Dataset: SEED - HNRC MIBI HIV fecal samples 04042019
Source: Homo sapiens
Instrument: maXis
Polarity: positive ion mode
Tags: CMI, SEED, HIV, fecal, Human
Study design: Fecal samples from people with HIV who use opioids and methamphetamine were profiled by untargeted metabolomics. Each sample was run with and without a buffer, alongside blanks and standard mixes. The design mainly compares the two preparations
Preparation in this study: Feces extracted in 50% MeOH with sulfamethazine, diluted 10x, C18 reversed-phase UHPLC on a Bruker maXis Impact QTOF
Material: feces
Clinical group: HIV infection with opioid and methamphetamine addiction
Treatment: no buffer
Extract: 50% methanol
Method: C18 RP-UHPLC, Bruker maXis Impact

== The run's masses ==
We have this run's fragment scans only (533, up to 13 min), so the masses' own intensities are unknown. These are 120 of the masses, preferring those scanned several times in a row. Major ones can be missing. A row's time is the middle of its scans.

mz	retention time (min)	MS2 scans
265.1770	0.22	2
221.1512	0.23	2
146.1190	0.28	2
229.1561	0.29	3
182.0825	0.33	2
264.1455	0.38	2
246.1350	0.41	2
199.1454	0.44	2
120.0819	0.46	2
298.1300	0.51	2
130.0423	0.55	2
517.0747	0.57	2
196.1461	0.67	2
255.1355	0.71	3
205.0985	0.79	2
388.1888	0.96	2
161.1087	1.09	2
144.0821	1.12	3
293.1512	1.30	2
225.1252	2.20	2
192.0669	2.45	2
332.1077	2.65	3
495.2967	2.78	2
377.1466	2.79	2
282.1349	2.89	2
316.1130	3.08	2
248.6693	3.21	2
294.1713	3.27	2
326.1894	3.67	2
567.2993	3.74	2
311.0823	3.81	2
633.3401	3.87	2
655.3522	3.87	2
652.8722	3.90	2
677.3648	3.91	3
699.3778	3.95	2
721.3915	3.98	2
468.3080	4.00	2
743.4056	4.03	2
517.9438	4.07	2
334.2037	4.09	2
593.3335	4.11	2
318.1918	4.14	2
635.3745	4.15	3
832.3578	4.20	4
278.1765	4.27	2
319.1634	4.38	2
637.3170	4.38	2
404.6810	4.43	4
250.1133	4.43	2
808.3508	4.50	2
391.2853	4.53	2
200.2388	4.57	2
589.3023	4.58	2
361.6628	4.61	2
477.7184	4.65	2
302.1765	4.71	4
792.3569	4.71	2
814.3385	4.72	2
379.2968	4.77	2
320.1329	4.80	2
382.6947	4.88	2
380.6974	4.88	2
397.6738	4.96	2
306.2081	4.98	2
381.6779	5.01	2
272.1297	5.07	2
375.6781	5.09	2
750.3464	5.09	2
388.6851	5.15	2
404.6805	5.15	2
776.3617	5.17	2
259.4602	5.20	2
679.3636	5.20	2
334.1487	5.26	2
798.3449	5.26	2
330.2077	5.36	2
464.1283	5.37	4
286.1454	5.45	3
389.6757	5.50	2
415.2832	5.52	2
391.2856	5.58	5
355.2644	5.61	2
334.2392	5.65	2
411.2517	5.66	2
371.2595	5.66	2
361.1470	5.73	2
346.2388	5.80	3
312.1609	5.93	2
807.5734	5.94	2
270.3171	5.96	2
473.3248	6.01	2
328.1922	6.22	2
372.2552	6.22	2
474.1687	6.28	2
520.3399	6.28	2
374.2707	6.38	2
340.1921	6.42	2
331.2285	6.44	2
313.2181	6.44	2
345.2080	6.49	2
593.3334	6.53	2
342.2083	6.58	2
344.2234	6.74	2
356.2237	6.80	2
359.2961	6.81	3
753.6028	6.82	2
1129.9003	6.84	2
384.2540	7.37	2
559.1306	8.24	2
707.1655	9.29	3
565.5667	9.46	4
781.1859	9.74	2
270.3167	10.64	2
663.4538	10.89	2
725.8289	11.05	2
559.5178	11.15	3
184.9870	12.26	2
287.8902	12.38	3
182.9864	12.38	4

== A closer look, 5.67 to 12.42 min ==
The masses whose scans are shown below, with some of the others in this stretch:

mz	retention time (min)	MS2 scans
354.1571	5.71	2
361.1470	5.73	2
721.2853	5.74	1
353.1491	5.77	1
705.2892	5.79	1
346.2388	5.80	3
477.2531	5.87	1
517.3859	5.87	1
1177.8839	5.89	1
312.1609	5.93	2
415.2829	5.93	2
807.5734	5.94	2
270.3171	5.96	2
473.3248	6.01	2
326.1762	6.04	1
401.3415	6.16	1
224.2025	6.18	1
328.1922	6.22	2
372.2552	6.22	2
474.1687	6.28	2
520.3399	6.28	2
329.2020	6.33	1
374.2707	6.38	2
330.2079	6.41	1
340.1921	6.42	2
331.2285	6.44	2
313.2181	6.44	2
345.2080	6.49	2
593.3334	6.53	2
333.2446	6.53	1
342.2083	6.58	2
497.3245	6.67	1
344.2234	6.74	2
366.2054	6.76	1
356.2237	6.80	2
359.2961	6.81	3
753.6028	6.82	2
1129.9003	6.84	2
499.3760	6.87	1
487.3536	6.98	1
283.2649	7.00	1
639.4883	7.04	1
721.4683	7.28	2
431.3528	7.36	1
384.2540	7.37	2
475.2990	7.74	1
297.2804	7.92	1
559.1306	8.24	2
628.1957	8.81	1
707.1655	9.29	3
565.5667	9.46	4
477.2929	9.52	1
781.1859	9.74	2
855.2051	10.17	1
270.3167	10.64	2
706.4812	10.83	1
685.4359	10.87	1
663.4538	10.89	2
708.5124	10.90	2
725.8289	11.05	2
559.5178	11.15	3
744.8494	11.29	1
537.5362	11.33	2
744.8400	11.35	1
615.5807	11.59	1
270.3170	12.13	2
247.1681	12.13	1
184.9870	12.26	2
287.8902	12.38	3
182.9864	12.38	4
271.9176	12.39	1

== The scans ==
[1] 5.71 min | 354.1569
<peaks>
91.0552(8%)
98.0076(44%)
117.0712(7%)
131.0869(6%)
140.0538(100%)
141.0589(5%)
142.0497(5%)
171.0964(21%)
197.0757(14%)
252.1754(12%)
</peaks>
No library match. No formula scored well. Low-mass fragments fit 131.0869 C10H11+, 117.0712 C9H9+, 91.0552 C7H7+.

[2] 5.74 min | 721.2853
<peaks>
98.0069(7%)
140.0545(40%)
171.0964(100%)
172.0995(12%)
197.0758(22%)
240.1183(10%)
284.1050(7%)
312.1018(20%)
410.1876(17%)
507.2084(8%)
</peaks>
[M+H]+ of C36H44N6O6S2, probably CC(C)c1nc(CN(C)C(=O)NC(CC(=O)O)C(=O)NC(CCC(Cc2ccccc2)NC(=O)OCc2cncs2)Cc2ccccc2)cs1.
Fragment ions: 240.1183 C11H18N3OS+; 197.0758 C9H13N2OS+ (*C(=O)N(C)Cc1csc(C(C)C)n1); 171.0964 C8H15N2S+ (*N(C)Cc1csc(C(C)C)n1); 140.0545 C7H10NS+ (*Cc1csc(C(C)C)n1); 98.0069 C4H4NS+ (*Cc1cncs1)
Possible structures for C36H44N6O6S2 [M+H]+ (probability): CC(C)c1nc(CN(C)C(=O)NC(CC(=O)O)C(=O)NC(CCC(Cc2ccccc2)NC(=O)OCc2cncs2)Cc2ccccc2)cs1 (0.77); other (0.23)

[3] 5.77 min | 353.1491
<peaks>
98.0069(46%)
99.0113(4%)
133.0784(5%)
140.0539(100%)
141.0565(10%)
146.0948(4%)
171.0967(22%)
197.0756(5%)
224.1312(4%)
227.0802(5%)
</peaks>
Tentative composition C16H25N4OS2+.
Fragment ions: 197.0756 C9H13N2OS+; 171.0967 C8H15N2S+; 140.0539 C7H10NS+; 133.0784 C8H9N2+; 98.0069 C4H4NS+

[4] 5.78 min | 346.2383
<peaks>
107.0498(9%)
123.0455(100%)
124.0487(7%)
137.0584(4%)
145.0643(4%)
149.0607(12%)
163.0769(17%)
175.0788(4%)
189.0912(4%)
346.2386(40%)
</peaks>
Ion formula C21H32NO3+; adduct and structure open.
Fragment ions: 346.2386 C21H32NO3+ (precursor); 189.0912 C12H13O2+; 163.0769 C10H11O2+; 149.0607 C9H9O2+; 123.0455 C7H7O2+; 107.0498 C7H7O+

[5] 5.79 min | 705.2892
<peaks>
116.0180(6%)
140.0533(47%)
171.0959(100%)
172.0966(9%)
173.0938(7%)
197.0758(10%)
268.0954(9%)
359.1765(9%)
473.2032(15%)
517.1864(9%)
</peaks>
C36H45N6O5S2+; most likely C36H44N6O5S2 as [M+H]+. No structure assigned. Class: Carboxylic acids and derivatives.
Fragment ions: 197.0758 C9H13N2OS+; 173.0938 C7H13N2O3+; 171.0959 C8H15N2S+; 140.0533 C7H10NS+; 116.0180 C4H6NOS+

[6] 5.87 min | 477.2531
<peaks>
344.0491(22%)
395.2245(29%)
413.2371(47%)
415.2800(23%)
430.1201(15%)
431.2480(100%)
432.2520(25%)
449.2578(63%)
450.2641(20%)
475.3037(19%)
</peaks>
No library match. Formula candidates: C25H38N2O5P+ 0.17. Losses from the precursor: CO to 449.2578, CH2O2 to 431.2480, CH2O2 + H2O to 413.2371.

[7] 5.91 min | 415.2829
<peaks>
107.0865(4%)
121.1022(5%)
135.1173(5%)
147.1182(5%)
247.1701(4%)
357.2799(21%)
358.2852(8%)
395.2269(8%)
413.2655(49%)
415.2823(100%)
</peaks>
Ion formula C24H40NaO4+; adduct and structure open.

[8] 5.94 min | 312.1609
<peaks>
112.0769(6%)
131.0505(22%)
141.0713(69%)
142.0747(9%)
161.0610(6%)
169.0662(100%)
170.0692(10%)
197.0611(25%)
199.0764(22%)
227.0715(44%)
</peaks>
Ion formula C19H22NO3+; adduct and structure open.
Fragment ions: 227.0715 C14H11O3+; 199.0764 C13H11O2+; 197.0611 C13H9O2+; 169.0662 C12H9O+; 161.0610 C10H9O2+; 141.0713 C11H9+; 131.0505 C9H7O+; 112.0769 C6H10NO+

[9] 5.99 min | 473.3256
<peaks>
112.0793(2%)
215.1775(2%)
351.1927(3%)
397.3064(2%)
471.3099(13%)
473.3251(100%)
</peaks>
Ion formula C27H46NaO5+; adduct and structure open. A better scan would help confirm this.

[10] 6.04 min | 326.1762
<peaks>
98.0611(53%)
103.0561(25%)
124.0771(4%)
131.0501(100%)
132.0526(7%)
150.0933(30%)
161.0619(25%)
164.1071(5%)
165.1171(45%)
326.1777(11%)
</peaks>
[M+H]+ of C20H23NO3, probably O=C(C=CC=CCCC=Cc1ccc2c(c1)OCO2)N1CCCC1. Class: Benzodioxoles.
Fragment ions: 326.1777 C20H24NO3+ (precursor); 164.1071 C10H14NO+ (*CC=CC=CC(=O)N1CCCC1); 161.0619 C10H9O2+ (*CC=Cc1ccc2c(c1)OCO2); 150.0933 C9H12NO+ (*C=CC=CC(=O)N1CCCC1); 131.0501 C9H7O+; 124.0771 C7H10NO+ (*C=CC(=O)N1CCCC1); 103.0561 C8H7+; 98.0611 C5H8NO+ (*C(=O)N1CCCC1)
Possible structures for C20H23NO3 [M+H]+ (probability): O=C(C=CC=CCCC=Cc1ccc2c(c1)OCO2)N1CCCC1 (0.70); other (0.30)

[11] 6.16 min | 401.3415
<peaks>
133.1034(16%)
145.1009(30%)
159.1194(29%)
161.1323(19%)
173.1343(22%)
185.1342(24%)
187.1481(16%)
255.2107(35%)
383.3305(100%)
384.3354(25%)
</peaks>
Ion formula C27H45O2+; adduct and structure open. Class: Steroids and steroid derivatives.
Fragment ions: 383.3305 C27H43O+; 255.2107 C19H27+; 187.1481 C14H19+; 185.1342 C14H17+; 173.1343 C13H17+; 161.1323 C12H17+; 159.1194 C12H15+; 145.1009 C11H13+; 133.1034 C10H13+

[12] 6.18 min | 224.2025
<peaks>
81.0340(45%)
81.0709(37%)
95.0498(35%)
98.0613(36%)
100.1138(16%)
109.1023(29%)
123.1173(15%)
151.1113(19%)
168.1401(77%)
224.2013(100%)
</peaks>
Level 2: Pellitorine | C14H25NO | [M+H]+ | CCCCCC=CC=CC(O)=NCC(C)C The spectrum does not separate it from FA 10:2 amide of isobutylamine.
Fragment ions: 224.2013 C14H26NO+ (precursor); 168.1401 C10H18NO+; 123.1173 C9H15+; 109.1023 C8H13+; 100.1138 C6H14N+; 98.0613 C5H8NO+; 95.0498 C6H7O+; 81.0709 C6H9+; 81.0340 C5H5O+

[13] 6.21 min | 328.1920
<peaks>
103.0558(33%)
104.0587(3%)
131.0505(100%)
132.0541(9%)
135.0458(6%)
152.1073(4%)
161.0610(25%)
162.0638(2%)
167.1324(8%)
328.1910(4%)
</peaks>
Ion formula C20H26NO3+; adduct and structure open. Class: Benzodioxoles.
Fragment ions: 328.1910 C20H26NO3+ (precursor); 161.0610 C10H9O2+; 152.1073 C9H14NO+; 135.0458 C8H7O2+; 131.0505 C9H7O+; 103.0558 C8H7+

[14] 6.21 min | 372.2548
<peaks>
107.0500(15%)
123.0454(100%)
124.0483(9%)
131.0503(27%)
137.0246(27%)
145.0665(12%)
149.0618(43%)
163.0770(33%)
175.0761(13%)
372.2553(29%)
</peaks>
Ion formula C23H34NO3+; adduct and structure open.
Fragment ions: 372.2553 C23H34NO3+ (precursor); 175.0761 C11H11O2+; 163.0770 C10H11O2+; 149.0618 C9H9O2+; 145.0665 C10H9O+; 137.0246 C7H5O3+; 131.0503 C9H7O+; 123.0454 C7H7O2+; 107.0500 C7H7O+

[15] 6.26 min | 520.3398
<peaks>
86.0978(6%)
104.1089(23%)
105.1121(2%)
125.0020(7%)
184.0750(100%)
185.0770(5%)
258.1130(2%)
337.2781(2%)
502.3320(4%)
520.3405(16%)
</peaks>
[M+H]+ of LPC 18:2, C26H50NO7P (rule-based lipid annotation).
Fragment ions: 520.3405 C26H51NO7P+ (precursor); 184.0750 C5H15NO4P+; 125.0020 C2H6O4P+; 104.1089 C5H14NO+; 86.0978 C5H12N+

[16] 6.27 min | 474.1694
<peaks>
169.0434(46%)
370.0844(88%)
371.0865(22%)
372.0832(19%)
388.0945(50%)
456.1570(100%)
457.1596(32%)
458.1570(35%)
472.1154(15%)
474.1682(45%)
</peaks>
C25H29ClNO6+; most likely C25H28ClNO6 as [M+H]+. No structure assigned.
Fragment ions: 474.1682 C25H29ClNO6+ (precursor); 456.1570 C25H27ClNO5+; 388.0945 C20H19ClNO5+; 372.0832 C23H15ClNO2+; 370.0844 C20H17ClNO4+; 169.0434 C9H10ClO+
Possible structures for C25H28ClNO6 [M+H]+ (probability): CCOc1c(Cl)cccc1Cc1cc2c(=O)c(C(=O)O)cn(C(CO)C(C)C)c2cc1OC (in silico) (0.16); other (0.84)

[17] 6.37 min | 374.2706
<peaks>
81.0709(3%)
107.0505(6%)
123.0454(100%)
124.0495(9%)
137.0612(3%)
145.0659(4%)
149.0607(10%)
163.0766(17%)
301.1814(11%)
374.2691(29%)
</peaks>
Ion formula C23H36NO3+; adduct and structure open. Class: Phenols.
Fragment ions: 374.2691 C23H36NO3+ (precursor); 301.1814 C19H25O3+; 163.0766 C10H11O2+; 149.0607 C9H9O2+; 123.0454 C7H7O2+; 107.0505 C7H7O+

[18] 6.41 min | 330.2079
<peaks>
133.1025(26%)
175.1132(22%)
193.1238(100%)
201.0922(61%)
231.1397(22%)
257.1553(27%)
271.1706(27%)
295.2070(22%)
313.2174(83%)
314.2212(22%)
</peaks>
Tentative composition C20H28NO3+.
Fragment ions: 271.1706 C18H23O2+; 257.1553 C17H21O2+; 231.1397 C15H19O2+; 201.0922 C13H13O2+; 193.1238 C12H17O2+; 175.1132 C12H15O+; 133.1025 C10H13+

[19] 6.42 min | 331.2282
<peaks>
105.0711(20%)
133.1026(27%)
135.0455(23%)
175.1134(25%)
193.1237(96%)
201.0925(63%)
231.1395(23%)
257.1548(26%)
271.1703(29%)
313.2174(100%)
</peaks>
Tentatively 11-Hydroxy-THC, CCCCCc1cc(O)c2c(c1)OC(C)(C)C1CCC(CO)=CC21 or a related isomer (C21H30O3, [M+H]+).
Fragment ions: 313.2174 C21H29O2+; 271.1703 C18H23O2+; 257.1548 C17H21O2+; 231.1395 C15H19O2+; 201.0925 C13H13O2+; 193.1237 C12H17O2+; 175.1134 C12H15O+; 135.0455 C8H7O2+; 133.1026 C10H13+; 105.0711 C8H9+
Possible structures for C21H30O3 [M+H]+ (probability): 11-Hydroxy-THC, CCCCCc1cc(O)c2c(c1)OC(C)(C)C1CCC(CO)=CC21 (0.37); 7-Hydroxycannabidiol, C=C(C)C1CCC(CO)=CC1c1c(O)cc(CCCCC)cc1O (0.18); 8-Hydroxy-delta-9-THC, CCCCCc1cc(O)c2c(c1)OC(C)(C)C1CC(O)C(C)=CC21 (0.11); 6beta-hydroxycannabidiol, C=C(C)C1CC(O)C(C)=CC1c1c(O)cc(CCCCC)cc1O (0.09); CCCCCc1cc(O)c2c(c1)OC(C)(C)C1CC=C(C)C(O)C21 (0.04); other (0.21)

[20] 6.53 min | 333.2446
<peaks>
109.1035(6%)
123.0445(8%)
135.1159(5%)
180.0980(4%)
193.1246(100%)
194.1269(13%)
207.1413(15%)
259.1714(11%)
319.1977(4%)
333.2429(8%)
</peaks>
C21H33O3+; most likely C21H32O3 as [M+H]+. No structure assigned.
Fragment ions: 333.2429 C21H33O3+ (precursor); 259.1714 C17H23O2+; 207.1413 C13H19O2+; 193.1246 C12H17O2+; 123.0445 C7H7O2+; 109.1035 C8H13+
Possible structures for C21H32O3 [M+H]+ (probability): CCCCCc1cc(O)c(C2C=C(C)CCC2C(C)(C)O)c(O)c1 (0.17); C=C(C)C1CCC(C)(O)CC1c1c(O)cc(CCCCC)cc1O (0.09); 9-Hydroxyhexahydrocannabinol, CCCCCc1cc(O)c2c(c1)OC(C)(C)C1CCC(C)(O)CC21 (0.08); other (0.66)

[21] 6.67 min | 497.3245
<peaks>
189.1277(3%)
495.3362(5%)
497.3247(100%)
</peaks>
Tentative composition C29H46NaO5+. Another ion of the same compound would help confirm this.

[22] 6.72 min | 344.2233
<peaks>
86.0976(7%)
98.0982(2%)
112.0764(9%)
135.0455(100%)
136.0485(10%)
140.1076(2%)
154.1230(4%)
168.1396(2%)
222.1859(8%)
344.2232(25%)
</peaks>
Piperolein B, C21H29NO3, [M+H]+, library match (level 2). SMILES O=C(CCCCCCC=Cc1ccc2c(c1)OCO2)N1CCCCC1. Class: Organoheterocyclic compounds / Benzodioxoles.
Fragment ions: 344.2232 C21H30NO3+ (precursor); 222.1859 C14H24NO+ (*C=CCCCCCCC(=O)N1CCCCC1); 154.1230 C9H16NO+ (*CCCC(=O)N1CCCCC1); 140.1076 C8H14NO+ (*CCC(=O)N1CCCCC1); 135.0455 C8H7O2+; 112.0764 C6H10NO+ (*C(=O)N1CCCCC1); 98.0982 C6H12N+; 86.0976 C5H12N+ (*N1CCCCC1)

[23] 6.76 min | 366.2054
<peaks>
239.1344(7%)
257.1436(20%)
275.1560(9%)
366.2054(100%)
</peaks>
Appears at about the same time as scan 22, and the two masses fit one molecule, C21H29NO3, as [M+H]+ there and [M+Na]+ here. [M+Na]+ of C21H29NO3, probably Piperolein B, O=C(CCCCCCC=Cc1ccc2c(c1)OCO2)N1CCCCC1. Class: Benzodioxoles. Another ion of the same compound would help confirm this.

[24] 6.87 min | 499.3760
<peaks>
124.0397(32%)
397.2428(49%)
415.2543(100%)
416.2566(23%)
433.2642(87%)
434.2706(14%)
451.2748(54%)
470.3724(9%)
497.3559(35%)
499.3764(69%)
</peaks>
Tentative composition C30H52NaO4+. A better scan would help confirm this. Much of the strong signal is not assigned to this ion.

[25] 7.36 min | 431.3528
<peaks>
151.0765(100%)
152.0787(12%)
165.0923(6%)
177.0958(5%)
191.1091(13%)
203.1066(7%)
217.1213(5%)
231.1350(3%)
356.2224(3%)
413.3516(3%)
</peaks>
C28H47O3+; most likely C28H46O3 as [M+H]+. No structure assigned. Class: Prenol lipids.
Fragment ions: 203.1066 C13H15O2+; 191.1091 C12H15O2+; 165.0923 C10H13O2+; 151.0765 C9H11O2+
Possible structures for C28H46O3 [M+H]+ (probability): Cc1c(O)cc2c(c1C)OC(C)(C(=O)CCC(C)CCCC(C)CCCC(C)C)CC2 (in silico) (0.08); Cc1c(O)cc2c(c1C)OC(C)(CCCC(C)CCCC(C)CCCC(C)C)CC2=O (0.04); other (0.88)

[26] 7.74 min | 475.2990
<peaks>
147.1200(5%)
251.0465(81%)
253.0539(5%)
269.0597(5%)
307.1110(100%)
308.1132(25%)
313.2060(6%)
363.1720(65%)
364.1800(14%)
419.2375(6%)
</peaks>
C28H44O4P+; most likely C28H43O4P as [M+H]+. No structure assigned.
Fragment ions: 419.2375 C24H36O4P+; 363.1720 C20H28O4P+; 307.1110 C16H20O4P+; 251.0465 C12H12O4P+

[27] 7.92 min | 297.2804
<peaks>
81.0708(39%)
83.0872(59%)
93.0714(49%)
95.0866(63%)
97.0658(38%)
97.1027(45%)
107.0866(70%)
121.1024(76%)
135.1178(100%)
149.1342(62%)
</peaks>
Tentatively the lipid FA 18:1 methyl ester (C19H36O2, [M+H]+).
Fragment ions: 149.1342 C11H17+; 135.1178 C10H15+; 121.1024 C9H13+; 107.0866 C8H11+; 97.1027 C7H13+; 97.0658 C6H9O+; 95.0866 C7H11+; 93.0714 C7H9+; 83.0872 C6H11+; 81.0708 C6H9+

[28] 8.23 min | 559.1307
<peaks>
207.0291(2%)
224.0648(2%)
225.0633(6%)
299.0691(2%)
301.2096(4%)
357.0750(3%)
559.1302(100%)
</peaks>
Reads as siloxane background ion. A better scan would help confirm this.

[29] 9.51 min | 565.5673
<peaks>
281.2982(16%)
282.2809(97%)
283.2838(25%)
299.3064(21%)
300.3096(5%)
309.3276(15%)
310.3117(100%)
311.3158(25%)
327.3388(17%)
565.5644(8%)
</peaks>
[M+H]+ of C36H72N2O2; probably N-[2-(hexadecanoylamino)ethyl]octadecanamide, CCCCCCCCCCCCCCCCCC(=O)NCCNC(=O)CCCCCCCCCCCCCCC or a near isomer.
Fragment ions: 327.3388 C20H43N2O+; 310.3117 C20H40NO+; 309.3276 C20H41N2+; 299.3064 C18H39N2O+; 282.2809 C18H36NO+; 281.2982 C18H37N2+

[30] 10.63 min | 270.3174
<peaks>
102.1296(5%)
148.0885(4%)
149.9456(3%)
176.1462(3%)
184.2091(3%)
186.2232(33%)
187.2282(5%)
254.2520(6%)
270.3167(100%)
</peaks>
Ion formula C18H40N+; adduct and structure open. Class: Organonitrogen compounds. A better scan would help confirm this.
Fragment ions: 270.3167 C18H40N+ (precursor); 186.2232 C12H28N+; 184.2091 C12H26N+; 102.1296 C6H16N+

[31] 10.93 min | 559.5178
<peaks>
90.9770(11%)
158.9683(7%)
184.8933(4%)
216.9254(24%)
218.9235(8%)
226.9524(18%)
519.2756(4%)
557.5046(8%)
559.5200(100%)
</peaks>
Reads as inorganic or metal-containing ion.

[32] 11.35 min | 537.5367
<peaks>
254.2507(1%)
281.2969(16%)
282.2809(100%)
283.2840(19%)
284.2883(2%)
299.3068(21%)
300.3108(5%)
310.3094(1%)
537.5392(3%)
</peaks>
Tentatively N-[2-(hexadecanoylamino)ethyl]hexadecanamide, CCCCCCCCCCCCCCCC(=O)NCCNC(=O)CCCCCCCCCCCCCCC or a related isomer (C34H68N2O2, [M+H]+). Class: Fatty Acyls.
Fragment ions: 537.5392 C34H69N2O2+ (precursor); 299.3068 C18H39N2O+; 282.2809 C18H36NO+; 281.2969 C18H37N2+

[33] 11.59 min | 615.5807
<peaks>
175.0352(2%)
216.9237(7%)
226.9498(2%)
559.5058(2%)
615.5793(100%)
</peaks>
Reads as inorganic or metal-containing ion. A better scan would help confirm this.

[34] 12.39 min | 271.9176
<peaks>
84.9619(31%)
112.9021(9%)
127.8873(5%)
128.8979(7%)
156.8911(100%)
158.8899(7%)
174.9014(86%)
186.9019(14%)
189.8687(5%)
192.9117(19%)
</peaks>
Reads as inorganic or metal-containing ion.

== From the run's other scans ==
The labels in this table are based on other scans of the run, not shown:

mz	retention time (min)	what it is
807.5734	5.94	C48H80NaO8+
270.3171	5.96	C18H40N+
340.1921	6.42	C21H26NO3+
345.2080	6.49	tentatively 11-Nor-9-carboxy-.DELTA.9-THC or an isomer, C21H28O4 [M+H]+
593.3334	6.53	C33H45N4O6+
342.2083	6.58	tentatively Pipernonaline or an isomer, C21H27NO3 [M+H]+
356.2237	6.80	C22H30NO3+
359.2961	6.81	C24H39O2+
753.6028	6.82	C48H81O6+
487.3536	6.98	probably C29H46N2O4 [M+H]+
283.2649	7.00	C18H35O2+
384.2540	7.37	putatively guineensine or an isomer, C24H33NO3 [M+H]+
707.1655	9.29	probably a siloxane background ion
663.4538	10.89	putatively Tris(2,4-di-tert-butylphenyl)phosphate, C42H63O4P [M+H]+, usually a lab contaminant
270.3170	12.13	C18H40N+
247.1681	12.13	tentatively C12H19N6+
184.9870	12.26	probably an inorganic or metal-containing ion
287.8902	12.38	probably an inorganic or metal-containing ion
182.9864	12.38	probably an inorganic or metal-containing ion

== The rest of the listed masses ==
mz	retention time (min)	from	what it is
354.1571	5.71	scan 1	unknown
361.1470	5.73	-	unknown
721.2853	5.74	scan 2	likely CC(C)c1nc(CN(C)C(=O)NC(CC(=O)O)C(=O)NC(CCC(Cc2ccccc2)NC(=O)OCc2cncs2)Cc2ccccc2)cs1, C36H44N6O6S2 [M+H]+
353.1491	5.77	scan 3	tentatively C16H25N4OS2+
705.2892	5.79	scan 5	probably C36H44N6O5S2 [M+H]+
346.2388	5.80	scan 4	C21H32NO3+
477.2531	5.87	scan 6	unknown
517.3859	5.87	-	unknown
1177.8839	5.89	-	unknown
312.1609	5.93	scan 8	C19H22NO3+
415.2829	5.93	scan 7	probably C24H40NaO4+
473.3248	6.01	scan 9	probably C27H46NaO5+
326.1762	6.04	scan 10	likely O=C(C=CC=CCCC=Cc1ccc2c(c1)OCO2)N1CCCC1, C20H23NO3 [M+H]+
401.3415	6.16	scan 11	C27H45O2+
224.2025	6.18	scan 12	putatively Pellitorine or an isomer, C14H25NO [M+H]+
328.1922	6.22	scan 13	C20H26NO3+
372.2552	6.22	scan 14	C23H34NO3+
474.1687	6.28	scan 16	probably C25H28ClNO6 [M+H]+
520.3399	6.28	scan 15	LPC 18:2, C26H50NO7P [M+H]+
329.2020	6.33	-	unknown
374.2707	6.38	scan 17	C23H36NO3+
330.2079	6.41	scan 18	tentatively C20H28NO3+
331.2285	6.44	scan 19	tentatively 11-Hydroxy-THC or an isomer, C21H30O3 [M+H]+
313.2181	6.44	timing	probably [M+H-H2O]+ of the molecule that gives 331.2285 (tentatively 11-Hydroxy-THC or an isomer)
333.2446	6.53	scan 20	probably C21H32O3 [M+H]+
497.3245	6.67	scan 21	tentatively C29H46NaO5+
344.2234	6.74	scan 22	putatively Piperolein B, C21H29NO3 [M+H]+
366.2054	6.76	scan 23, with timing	probably [M+Na]+ of the molecule that gives 344.2234 (putatively Piperolein B)
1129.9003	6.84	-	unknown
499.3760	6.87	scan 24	tentatively C30H52NaO4+ (the spectrum may be mixed)
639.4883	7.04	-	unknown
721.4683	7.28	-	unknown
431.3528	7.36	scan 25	probably C28H46O3 [M+H]+
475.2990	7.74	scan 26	probably C28H43O4P [M+H]+
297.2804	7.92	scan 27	tentatively FA 18:1 methyl ester, C19H36O2 [M+H]+
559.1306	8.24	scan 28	probably a siloxane background ion
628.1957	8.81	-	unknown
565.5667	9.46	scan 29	likely N-[2-(hexadecanoylamino)ethyl]octadecanamide or an isomer, C36H72N2O2 [M+H]+, usually a lab contaminant
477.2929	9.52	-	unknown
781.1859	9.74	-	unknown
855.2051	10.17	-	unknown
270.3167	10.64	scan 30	probably C18H40N+
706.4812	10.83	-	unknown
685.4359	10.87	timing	probably [M+Na]+ of the molecule that gives 663.4538 (putatively Tris(2,4-di-tert-butylphenyl)phosphate), usually a lab contaminant
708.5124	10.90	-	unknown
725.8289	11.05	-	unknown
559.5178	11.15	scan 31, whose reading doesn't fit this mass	unknown
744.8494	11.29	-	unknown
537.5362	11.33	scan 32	tentatively N-[2-(hexadecanoylamino)ethyl]hexadecanamide or an isomer, C34H68N2O2 [M+H]+, usually a lab contaminant
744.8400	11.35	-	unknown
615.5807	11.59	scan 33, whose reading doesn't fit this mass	unknown
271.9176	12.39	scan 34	probably an inorganic or metal-containing ion

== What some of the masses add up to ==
- At 6.44 min, 2 masses probably come from one molecule, tentatively 11-Hydroxy-THC or an isomer (C21H30O3): 331.2285 [M+H]+ and 313.2181 [M+H-H2O]+.
- At 6.74 min, 2 masses probably come from one molecule, putatively Piperolein B (C21H29NO3): 344.2234 [M+H]+ and 366.2054 [M+Na]+.
- At 10.89 min, 2 masses probably come from one molecule, putatively Tris(2,4-di-tert-butylphenyl)phosphate (C42H63O4P), usually a lab contaminant: 663.4538 [M+H]+ and 685.4359 [M+Na]+.